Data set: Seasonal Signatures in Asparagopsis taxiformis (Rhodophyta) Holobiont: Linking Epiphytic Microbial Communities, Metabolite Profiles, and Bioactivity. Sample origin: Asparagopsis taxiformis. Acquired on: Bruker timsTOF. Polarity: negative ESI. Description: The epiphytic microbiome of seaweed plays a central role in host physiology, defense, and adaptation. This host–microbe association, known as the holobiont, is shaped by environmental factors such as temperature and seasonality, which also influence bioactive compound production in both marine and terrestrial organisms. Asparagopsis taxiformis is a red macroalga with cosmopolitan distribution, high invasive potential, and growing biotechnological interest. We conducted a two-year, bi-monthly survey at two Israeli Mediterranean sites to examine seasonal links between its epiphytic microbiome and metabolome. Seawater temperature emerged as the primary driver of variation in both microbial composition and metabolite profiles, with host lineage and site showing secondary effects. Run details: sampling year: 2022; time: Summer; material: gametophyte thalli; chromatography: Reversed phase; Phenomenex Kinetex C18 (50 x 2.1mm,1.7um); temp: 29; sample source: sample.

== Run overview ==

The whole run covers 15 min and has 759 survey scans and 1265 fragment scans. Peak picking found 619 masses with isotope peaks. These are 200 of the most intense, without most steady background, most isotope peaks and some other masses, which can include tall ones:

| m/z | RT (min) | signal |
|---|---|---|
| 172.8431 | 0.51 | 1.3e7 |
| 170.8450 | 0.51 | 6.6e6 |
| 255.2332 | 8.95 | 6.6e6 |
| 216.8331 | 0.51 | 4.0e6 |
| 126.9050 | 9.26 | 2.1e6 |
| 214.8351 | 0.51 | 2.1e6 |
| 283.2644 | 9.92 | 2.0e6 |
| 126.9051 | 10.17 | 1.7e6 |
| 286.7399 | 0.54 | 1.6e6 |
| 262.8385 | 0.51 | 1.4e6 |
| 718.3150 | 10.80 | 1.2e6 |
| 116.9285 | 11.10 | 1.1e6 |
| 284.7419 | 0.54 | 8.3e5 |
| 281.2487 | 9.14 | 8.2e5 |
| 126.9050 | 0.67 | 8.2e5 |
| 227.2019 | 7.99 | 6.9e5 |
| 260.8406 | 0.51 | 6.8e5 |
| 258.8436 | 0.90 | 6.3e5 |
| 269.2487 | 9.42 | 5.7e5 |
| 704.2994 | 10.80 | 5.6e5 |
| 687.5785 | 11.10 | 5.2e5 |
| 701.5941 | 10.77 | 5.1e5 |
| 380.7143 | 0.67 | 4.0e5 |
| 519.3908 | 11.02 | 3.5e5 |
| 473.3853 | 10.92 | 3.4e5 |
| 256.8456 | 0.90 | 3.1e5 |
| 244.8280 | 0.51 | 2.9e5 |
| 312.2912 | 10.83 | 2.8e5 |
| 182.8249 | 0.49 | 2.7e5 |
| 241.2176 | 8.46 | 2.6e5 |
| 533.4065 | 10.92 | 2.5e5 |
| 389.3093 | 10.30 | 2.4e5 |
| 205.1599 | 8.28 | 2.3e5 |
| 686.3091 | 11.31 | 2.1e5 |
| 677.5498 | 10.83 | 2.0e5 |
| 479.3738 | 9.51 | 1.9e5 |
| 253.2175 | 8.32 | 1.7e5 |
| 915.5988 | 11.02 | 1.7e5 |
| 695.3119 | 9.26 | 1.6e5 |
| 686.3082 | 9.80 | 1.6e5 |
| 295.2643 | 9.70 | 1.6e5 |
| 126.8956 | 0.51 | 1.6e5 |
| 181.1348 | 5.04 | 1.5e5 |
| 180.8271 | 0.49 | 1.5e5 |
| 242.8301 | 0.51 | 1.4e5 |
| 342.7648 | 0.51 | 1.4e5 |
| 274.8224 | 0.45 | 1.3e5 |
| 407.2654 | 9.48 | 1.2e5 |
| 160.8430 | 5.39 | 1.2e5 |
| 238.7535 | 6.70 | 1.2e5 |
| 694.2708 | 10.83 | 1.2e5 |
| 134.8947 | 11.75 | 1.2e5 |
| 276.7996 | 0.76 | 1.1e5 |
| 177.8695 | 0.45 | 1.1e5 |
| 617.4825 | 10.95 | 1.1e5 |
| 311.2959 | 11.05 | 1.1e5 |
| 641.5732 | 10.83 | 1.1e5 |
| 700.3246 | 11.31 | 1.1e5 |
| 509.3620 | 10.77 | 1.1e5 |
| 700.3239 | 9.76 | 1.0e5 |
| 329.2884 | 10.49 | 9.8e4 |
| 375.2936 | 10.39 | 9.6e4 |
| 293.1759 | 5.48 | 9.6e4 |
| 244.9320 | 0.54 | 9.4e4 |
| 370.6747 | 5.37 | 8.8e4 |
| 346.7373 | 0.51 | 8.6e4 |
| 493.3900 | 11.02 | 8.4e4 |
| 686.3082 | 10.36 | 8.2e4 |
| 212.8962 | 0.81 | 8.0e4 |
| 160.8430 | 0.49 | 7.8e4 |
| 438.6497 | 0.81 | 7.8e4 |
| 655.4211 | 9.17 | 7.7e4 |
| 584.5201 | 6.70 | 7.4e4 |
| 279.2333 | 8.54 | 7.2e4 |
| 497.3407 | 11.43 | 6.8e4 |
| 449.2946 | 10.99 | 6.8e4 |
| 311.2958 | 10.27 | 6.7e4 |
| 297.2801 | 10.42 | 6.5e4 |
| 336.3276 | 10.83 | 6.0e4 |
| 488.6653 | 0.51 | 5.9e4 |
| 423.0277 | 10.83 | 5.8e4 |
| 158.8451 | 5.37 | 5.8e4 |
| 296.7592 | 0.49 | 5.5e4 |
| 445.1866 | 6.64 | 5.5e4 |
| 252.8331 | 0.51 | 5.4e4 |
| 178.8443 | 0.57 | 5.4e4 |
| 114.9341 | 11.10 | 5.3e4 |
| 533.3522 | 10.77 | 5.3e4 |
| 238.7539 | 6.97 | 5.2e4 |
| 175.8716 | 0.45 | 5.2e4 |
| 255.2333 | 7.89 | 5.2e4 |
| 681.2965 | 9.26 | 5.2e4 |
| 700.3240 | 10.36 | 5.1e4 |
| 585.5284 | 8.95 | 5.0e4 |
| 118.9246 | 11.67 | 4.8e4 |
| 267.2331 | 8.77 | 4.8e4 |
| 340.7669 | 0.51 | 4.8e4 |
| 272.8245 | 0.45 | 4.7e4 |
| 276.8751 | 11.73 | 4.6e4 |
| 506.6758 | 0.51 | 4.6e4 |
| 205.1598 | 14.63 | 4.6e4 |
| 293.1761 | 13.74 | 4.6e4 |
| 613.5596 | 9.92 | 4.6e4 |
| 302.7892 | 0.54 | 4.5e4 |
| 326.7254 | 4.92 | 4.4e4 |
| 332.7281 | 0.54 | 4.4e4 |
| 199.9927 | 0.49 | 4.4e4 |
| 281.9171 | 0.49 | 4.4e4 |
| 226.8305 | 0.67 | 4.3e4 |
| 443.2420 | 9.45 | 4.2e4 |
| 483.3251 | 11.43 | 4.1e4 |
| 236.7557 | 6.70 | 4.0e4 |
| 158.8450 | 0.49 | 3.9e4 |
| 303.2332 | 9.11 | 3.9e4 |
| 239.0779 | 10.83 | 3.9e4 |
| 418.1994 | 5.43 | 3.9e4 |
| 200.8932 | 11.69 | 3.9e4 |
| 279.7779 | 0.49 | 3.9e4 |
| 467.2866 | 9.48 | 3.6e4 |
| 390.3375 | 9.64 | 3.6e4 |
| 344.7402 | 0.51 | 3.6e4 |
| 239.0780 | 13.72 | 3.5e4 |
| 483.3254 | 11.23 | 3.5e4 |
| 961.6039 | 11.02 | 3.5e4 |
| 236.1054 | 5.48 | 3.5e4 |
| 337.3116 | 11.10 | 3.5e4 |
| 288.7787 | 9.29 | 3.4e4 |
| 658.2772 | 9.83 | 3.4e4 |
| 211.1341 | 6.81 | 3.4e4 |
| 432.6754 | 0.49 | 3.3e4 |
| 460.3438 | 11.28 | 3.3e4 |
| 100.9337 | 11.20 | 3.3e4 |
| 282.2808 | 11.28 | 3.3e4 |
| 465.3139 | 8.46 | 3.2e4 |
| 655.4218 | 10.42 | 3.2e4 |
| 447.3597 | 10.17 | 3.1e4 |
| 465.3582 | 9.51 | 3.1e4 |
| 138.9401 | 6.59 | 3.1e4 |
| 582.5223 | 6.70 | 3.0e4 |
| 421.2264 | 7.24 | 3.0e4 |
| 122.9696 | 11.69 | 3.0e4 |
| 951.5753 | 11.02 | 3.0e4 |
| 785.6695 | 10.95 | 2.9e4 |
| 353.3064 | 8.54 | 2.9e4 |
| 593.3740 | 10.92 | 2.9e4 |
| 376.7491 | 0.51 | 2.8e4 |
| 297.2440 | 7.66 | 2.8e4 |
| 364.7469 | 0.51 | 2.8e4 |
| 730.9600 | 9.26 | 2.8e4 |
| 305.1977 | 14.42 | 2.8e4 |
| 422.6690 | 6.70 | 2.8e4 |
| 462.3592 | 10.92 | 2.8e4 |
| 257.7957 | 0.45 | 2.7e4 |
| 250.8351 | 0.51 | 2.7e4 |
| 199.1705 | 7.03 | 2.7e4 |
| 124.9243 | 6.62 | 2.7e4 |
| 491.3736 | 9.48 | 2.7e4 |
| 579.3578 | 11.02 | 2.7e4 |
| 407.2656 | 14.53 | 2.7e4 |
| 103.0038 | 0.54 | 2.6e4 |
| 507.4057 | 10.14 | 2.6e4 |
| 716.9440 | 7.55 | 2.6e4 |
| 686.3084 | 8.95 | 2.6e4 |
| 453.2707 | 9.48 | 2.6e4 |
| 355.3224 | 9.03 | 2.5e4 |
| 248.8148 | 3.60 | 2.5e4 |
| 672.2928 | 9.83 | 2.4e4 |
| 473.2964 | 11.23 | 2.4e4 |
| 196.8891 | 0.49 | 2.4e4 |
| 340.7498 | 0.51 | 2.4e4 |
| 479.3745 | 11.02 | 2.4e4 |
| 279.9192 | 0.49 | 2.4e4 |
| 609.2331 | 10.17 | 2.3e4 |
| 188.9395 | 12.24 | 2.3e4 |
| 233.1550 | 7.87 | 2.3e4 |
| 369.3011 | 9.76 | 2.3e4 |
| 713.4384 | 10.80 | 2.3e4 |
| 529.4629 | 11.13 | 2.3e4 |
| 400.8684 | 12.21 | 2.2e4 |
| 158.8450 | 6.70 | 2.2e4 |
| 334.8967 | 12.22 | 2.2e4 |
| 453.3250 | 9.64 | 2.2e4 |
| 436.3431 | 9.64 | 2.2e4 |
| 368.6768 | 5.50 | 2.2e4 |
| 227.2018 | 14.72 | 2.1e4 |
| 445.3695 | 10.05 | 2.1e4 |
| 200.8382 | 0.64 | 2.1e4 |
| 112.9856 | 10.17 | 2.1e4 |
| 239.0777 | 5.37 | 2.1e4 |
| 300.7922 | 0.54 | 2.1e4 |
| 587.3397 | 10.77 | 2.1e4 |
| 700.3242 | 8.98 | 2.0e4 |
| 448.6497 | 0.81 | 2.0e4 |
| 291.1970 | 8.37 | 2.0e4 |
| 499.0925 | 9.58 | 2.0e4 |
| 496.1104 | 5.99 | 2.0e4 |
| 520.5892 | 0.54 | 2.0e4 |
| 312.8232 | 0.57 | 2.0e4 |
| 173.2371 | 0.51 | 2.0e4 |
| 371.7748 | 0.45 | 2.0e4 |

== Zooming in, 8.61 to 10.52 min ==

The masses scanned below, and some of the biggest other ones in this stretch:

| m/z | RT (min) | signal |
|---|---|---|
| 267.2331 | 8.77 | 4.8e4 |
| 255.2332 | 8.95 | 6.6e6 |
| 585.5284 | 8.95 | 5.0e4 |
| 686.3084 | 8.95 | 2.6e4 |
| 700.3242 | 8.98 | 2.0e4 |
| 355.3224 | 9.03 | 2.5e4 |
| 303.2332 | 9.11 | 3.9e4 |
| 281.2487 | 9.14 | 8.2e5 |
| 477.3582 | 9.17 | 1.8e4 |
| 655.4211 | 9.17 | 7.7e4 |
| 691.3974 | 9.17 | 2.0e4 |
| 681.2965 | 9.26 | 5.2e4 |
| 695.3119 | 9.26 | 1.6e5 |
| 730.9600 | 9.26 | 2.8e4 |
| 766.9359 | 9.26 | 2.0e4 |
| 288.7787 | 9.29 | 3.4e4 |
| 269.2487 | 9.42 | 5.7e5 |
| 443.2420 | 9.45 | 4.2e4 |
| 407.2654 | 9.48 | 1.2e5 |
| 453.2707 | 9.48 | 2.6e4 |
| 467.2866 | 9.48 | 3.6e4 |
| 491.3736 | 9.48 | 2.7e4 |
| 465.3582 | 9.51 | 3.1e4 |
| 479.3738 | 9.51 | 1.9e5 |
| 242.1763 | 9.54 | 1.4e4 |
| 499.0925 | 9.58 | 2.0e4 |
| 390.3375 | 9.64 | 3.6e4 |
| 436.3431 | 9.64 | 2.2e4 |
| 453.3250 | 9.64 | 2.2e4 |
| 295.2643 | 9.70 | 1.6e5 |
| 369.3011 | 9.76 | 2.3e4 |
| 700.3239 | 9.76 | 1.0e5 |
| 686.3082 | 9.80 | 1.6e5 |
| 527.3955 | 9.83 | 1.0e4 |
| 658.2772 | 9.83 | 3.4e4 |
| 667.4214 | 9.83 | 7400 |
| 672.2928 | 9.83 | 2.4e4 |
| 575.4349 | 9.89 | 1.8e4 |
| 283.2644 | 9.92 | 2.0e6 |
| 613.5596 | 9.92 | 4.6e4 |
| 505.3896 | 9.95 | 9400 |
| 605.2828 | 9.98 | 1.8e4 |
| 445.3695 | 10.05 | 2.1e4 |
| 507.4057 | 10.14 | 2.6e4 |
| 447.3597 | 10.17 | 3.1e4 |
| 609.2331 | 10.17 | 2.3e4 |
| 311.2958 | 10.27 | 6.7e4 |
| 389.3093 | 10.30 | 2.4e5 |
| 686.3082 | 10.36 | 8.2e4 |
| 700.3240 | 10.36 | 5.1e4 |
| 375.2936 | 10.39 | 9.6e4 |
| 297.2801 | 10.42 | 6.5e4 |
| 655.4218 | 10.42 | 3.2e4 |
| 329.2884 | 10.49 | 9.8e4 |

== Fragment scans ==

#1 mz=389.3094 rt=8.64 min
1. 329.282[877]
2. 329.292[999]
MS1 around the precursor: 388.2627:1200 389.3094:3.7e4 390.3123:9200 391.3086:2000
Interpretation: Ion formula probably C22H45O3S-. Another ion of the same compound would help confirm this. Much of the strong signal is not assigned to this ion.

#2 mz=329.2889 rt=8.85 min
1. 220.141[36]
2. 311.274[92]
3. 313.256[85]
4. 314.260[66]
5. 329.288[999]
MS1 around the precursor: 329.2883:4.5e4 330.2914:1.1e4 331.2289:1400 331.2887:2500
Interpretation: Ion formula probably C20H41OS-. This scan alone may not settle the call.

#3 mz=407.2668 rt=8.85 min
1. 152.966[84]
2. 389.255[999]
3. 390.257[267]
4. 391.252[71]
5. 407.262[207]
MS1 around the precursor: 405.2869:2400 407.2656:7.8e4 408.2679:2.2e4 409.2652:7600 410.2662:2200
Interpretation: Ion formula probably C20H39O8-. This scan alone may not settle the call. Estimated probability 0.79.
Peaks:
407.262: precursor
389.255: C20H37O7- loss of H2O

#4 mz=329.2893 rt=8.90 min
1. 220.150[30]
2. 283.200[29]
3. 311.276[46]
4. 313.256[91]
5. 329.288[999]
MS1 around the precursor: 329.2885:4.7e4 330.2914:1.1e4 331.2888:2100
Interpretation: Ion formula probably C20H41OS-. This scan alone may not settle the call.

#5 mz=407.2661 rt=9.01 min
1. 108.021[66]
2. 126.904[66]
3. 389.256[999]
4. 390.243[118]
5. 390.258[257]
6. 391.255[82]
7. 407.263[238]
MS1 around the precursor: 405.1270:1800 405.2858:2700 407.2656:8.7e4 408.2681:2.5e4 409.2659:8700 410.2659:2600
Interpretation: Ion formula probably C20H39O8-. This scan alone may not settle the call. Estimated probability 0.79.
Peaks:
407.263: precursor
389.256: C20H37O7- loss of H2O

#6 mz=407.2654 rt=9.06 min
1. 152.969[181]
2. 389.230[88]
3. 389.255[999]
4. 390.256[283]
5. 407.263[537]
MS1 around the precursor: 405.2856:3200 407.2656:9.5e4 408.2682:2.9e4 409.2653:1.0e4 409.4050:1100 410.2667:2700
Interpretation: Ion formula C20H39O8-; adduct and structure open. This scan alone may not settle the call. Estimated probability 0.91.
Peaks:
407.263: precursor
389.255: C20H37O7- loss of H2O

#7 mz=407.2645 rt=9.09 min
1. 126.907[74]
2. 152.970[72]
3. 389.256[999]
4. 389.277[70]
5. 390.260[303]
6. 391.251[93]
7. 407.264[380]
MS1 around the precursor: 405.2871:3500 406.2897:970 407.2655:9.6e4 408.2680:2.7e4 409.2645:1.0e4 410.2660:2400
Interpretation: Ion formula C20H39O8-; adduct and structure open. This scan alone may not settle the call. Estimated probability 0.91.
Peaks:
407.264: precursor
389.256: C20H37O7- loss of H2O

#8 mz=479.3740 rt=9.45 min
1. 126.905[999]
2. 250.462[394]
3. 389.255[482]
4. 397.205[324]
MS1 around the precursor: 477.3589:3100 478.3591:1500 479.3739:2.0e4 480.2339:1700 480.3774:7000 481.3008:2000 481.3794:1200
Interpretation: Ion formula probably C29H51O5-. Much of the strong signal is not assigned to this ion.

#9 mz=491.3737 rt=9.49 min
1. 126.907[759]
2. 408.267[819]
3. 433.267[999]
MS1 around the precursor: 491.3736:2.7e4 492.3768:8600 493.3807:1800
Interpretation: Ion formula probably C30H51O5-. Much of the strong signal is not assigned to this ion.

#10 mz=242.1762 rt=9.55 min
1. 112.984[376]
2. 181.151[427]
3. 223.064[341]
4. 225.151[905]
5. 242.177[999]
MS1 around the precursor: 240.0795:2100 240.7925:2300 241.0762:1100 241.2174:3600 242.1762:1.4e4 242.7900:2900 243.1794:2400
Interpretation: Ion formula C13H24NO3-; adduct and structure open.

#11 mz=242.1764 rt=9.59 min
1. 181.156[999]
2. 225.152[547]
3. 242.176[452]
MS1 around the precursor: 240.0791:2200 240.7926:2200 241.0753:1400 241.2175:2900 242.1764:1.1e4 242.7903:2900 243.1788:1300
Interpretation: Ion formula C13H24NO3-; adduct and structure open. This scan alone may not settle the call.

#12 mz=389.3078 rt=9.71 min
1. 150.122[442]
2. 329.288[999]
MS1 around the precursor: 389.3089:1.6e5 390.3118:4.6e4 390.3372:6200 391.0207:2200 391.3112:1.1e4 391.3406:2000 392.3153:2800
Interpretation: Ion formula probably C25H41O3-. This scan alone may not settle the call. Much of the strong signal is not assigned to this ion.

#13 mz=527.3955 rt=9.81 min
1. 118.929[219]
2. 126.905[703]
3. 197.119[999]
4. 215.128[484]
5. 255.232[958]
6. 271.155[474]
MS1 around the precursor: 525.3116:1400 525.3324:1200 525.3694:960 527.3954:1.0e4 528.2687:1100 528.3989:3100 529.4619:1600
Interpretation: Ion formula C30H55O7-; adduct and structure open. Estimated probability 1.00.
Peaks:
271.155: C14H23O5-
255.232: C16H31O2-
215.128: C11H19O4-
197.119: C11H17O3-

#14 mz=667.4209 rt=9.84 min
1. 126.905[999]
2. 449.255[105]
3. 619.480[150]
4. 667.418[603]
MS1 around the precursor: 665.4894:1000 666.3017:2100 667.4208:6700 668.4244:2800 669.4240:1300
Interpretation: Ion formula probably C40H59O8-. This scan alone may not settle the call. Much of the strong signal is not assigned to this ion.

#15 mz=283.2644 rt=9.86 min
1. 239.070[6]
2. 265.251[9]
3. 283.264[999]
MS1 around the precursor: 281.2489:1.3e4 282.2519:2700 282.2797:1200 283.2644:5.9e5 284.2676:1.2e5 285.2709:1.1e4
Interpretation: Ion formula C18H35O2-; adduct and structure open. This scan alone may not settle the call.

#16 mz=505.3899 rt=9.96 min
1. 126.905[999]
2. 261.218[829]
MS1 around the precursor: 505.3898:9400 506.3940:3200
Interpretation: Ion formula probably C31H53O5-. Another ion of the same compound would help confirm this. Much of the strong signal is not assigned to this ion.

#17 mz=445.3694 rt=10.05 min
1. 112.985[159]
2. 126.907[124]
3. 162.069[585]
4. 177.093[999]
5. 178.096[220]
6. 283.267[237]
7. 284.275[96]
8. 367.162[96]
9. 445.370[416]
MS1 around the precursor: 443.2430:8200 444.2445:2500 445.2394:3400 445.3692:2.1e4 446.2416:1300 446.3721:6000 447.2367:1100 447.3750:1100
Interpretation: [M-H]- of C29H50O3; a weak lead is Tocopherylquinone, CC1=C(C)C(=O)C(CCC(C)(O)CCCC(C)CCCC(C)CCCC(C)C)=C(C)C1=O or something close to it. This scan alone may not settle the call. Estimated probability 0.51.
Peaks:
445.370: precursor
177.093: C11H13O2-
162.069: C10H10O2-•

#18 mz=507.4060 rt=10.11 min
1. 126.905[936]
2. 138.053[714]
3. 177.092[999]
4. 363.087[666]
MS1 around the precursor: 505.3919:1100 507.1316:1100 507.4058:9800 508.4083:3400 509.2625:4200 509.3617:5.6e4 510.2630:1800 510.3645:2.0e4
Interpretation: Ion formula probably C31H55O5-. Estimated probability 0.52.
Peaks:
177.092: C11H13O2-

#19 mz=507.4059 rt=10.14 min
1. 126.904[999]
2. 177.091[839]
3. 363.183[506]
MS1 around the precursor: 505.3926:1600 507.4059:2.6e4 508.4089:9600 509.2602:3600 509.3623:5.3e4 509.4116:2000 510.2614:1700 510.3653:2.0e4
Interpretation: Ion formula probably C31H55O5-. This scan alone may not settle the call. Much of the strong signal is not assigned to this ion.

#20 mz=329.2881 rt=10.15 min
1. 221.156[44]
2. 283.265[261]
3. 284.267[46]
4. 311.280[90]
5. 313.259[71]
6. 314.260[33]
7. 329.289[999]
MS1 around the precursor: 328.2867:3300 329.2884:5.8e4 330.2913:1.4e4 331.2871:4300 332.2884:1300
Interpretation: Ion formula probably C20H41OS-. This scan alone may not settle the call.

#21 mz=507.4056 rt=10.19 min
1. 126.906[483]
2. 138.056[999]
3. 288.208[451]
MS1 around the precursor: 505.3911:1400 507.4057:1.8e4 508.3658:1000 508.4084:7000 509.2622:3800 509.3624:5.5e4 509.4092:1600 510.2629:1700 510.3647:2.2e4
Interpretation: Ion formula probably C31H55O5-. This scan alone may not settle the call. Much of the strong signal is not assigned to this ion.

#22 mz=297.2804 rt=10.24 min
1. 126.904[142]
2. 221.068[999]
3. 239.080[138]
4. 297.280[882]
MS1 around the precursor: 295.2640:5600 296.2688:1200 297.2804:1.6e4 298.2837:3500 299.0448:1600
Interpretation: Ion formula C19H37O2-; adduct and structure open. This scan alone may not settle the call. Much of the strong signal is not assigned to this ion.

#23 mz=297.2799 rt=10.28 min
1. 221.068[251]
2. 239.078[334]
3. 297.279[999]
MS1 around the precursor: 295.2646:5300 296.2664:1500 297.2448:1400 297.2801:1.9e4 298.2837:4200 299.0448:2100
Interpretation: Ion formula C19H37O2-; adduct and structure open.

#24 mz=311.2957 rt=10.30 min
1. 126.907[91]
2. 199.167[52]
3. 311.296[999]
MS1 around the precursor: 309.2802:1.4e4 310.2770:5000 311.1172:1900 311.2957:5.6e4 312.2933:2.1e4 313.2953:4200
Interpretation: Ion formula C20H39O2-; adduct and structure open. This scan alone may not settle the call.

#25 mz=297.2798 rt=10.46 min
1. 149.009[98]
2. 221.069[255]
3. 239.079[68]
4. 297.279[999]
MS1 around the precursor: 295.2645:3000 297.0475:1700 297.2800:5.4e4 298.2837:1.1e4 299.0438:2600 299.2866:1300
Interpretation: Ion formula C19H37O2-; adduct and structure open. This scan alone may not settle the call.

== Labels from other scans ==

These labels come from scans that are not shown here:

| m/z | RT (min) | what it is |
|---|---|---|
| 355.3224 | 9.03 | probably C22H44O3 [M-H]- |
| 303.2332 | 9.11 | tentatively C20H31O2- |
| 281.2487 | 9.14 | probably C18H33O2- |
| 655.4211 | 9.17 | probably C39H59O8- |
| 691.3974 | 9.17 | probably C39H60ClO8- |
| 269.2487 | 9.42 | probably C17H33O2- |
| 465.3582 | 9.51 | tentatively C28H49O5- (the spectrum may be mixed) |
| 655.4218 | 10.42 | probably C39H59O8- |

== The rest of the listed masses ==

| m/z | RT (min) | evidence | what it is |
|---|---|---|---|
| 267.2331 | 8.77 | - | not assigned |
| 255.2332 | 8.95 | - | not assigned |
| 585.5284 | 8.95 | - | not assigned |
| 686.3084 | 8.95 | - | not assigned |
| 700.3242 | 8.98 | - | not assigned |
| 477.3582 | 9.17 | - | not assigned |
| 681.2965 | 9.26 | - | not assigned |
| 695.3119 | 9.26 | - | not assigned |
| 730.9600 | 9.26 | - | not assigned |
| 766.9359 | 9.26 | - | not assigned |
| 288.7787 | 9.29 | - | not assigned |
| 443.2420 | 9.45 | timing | probably [M+Cl]- of the molecule that gives 407.2654 (tentatively C20H40O8) |
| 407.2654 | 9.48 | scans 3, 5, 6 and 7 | tentatively C20H39O8-, which with 453.2707 and 443.2420 fits [M-H]- of C20H40O8 |
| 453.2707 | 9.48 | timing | probably [M+HCOO]- of the molecule that gives 407.2654 (tentatively C20H40O8) |
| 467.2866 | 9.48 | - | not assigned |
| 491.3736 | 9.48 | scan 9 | tentatively C30H51O5- (the spectrum may be mixed) |
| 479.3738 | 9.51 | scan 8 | tentatively C29H51O5- (the spectrum may be mixed) |
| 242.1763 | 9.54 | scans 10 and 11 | probably C13H24NO3- |
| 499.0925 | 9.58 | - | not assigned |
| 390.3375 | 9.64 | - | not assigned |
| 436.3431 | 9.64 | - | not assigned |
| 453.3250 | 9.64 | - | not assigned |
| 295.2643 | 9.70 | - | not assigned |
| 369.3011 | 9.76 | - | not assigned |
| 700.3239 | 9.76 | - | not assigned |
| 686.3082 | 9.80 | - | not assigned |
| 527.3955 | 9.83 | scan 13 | C30H55O7- |
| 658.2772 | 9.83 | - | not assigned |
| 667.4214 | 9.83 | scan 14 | tentatively C40H59O8- (the spectrum may be mixed) |
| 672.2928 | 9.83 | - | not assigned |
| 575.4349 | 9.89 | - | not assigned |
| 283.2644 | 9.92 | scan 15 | probably C18H35O2- |
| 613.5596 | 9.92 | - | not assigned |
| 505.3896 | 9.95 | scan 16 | tentatively C31H53O5- (the spectrum may be mixed) |
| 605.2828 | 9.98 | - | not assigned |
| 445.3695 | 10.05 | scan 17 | tentatively Tocopherylquinone or an isomer, C29H50O3 [M-H]- |
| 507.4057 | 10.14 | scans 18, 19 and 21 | tentatively C31H55O5- |
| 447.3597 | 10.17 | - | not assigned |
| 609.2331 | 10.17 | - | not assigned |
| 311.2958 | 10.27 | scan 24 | probably C20H39O2- |
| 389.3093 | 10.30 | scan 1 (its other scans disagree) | tentatively C22H45O3S- (the spectrum may be mixed) |
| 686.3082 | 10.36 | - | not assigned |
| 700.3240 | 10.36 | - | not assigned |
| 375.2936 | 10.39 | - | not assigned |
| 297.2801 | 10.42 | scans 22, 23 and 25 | probably C19H37O2- (the spectrum may be mixed) |
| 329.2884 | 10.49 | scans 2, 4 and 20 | tentatively C20H41OS- |

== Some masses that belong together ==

- At 9.48 min, 3 masses probably come from one molecule, C20H40O8: 407.2654 [M-H]-, 453.2707 [M+HCOO]- and 443.2420 [M+Cl]-.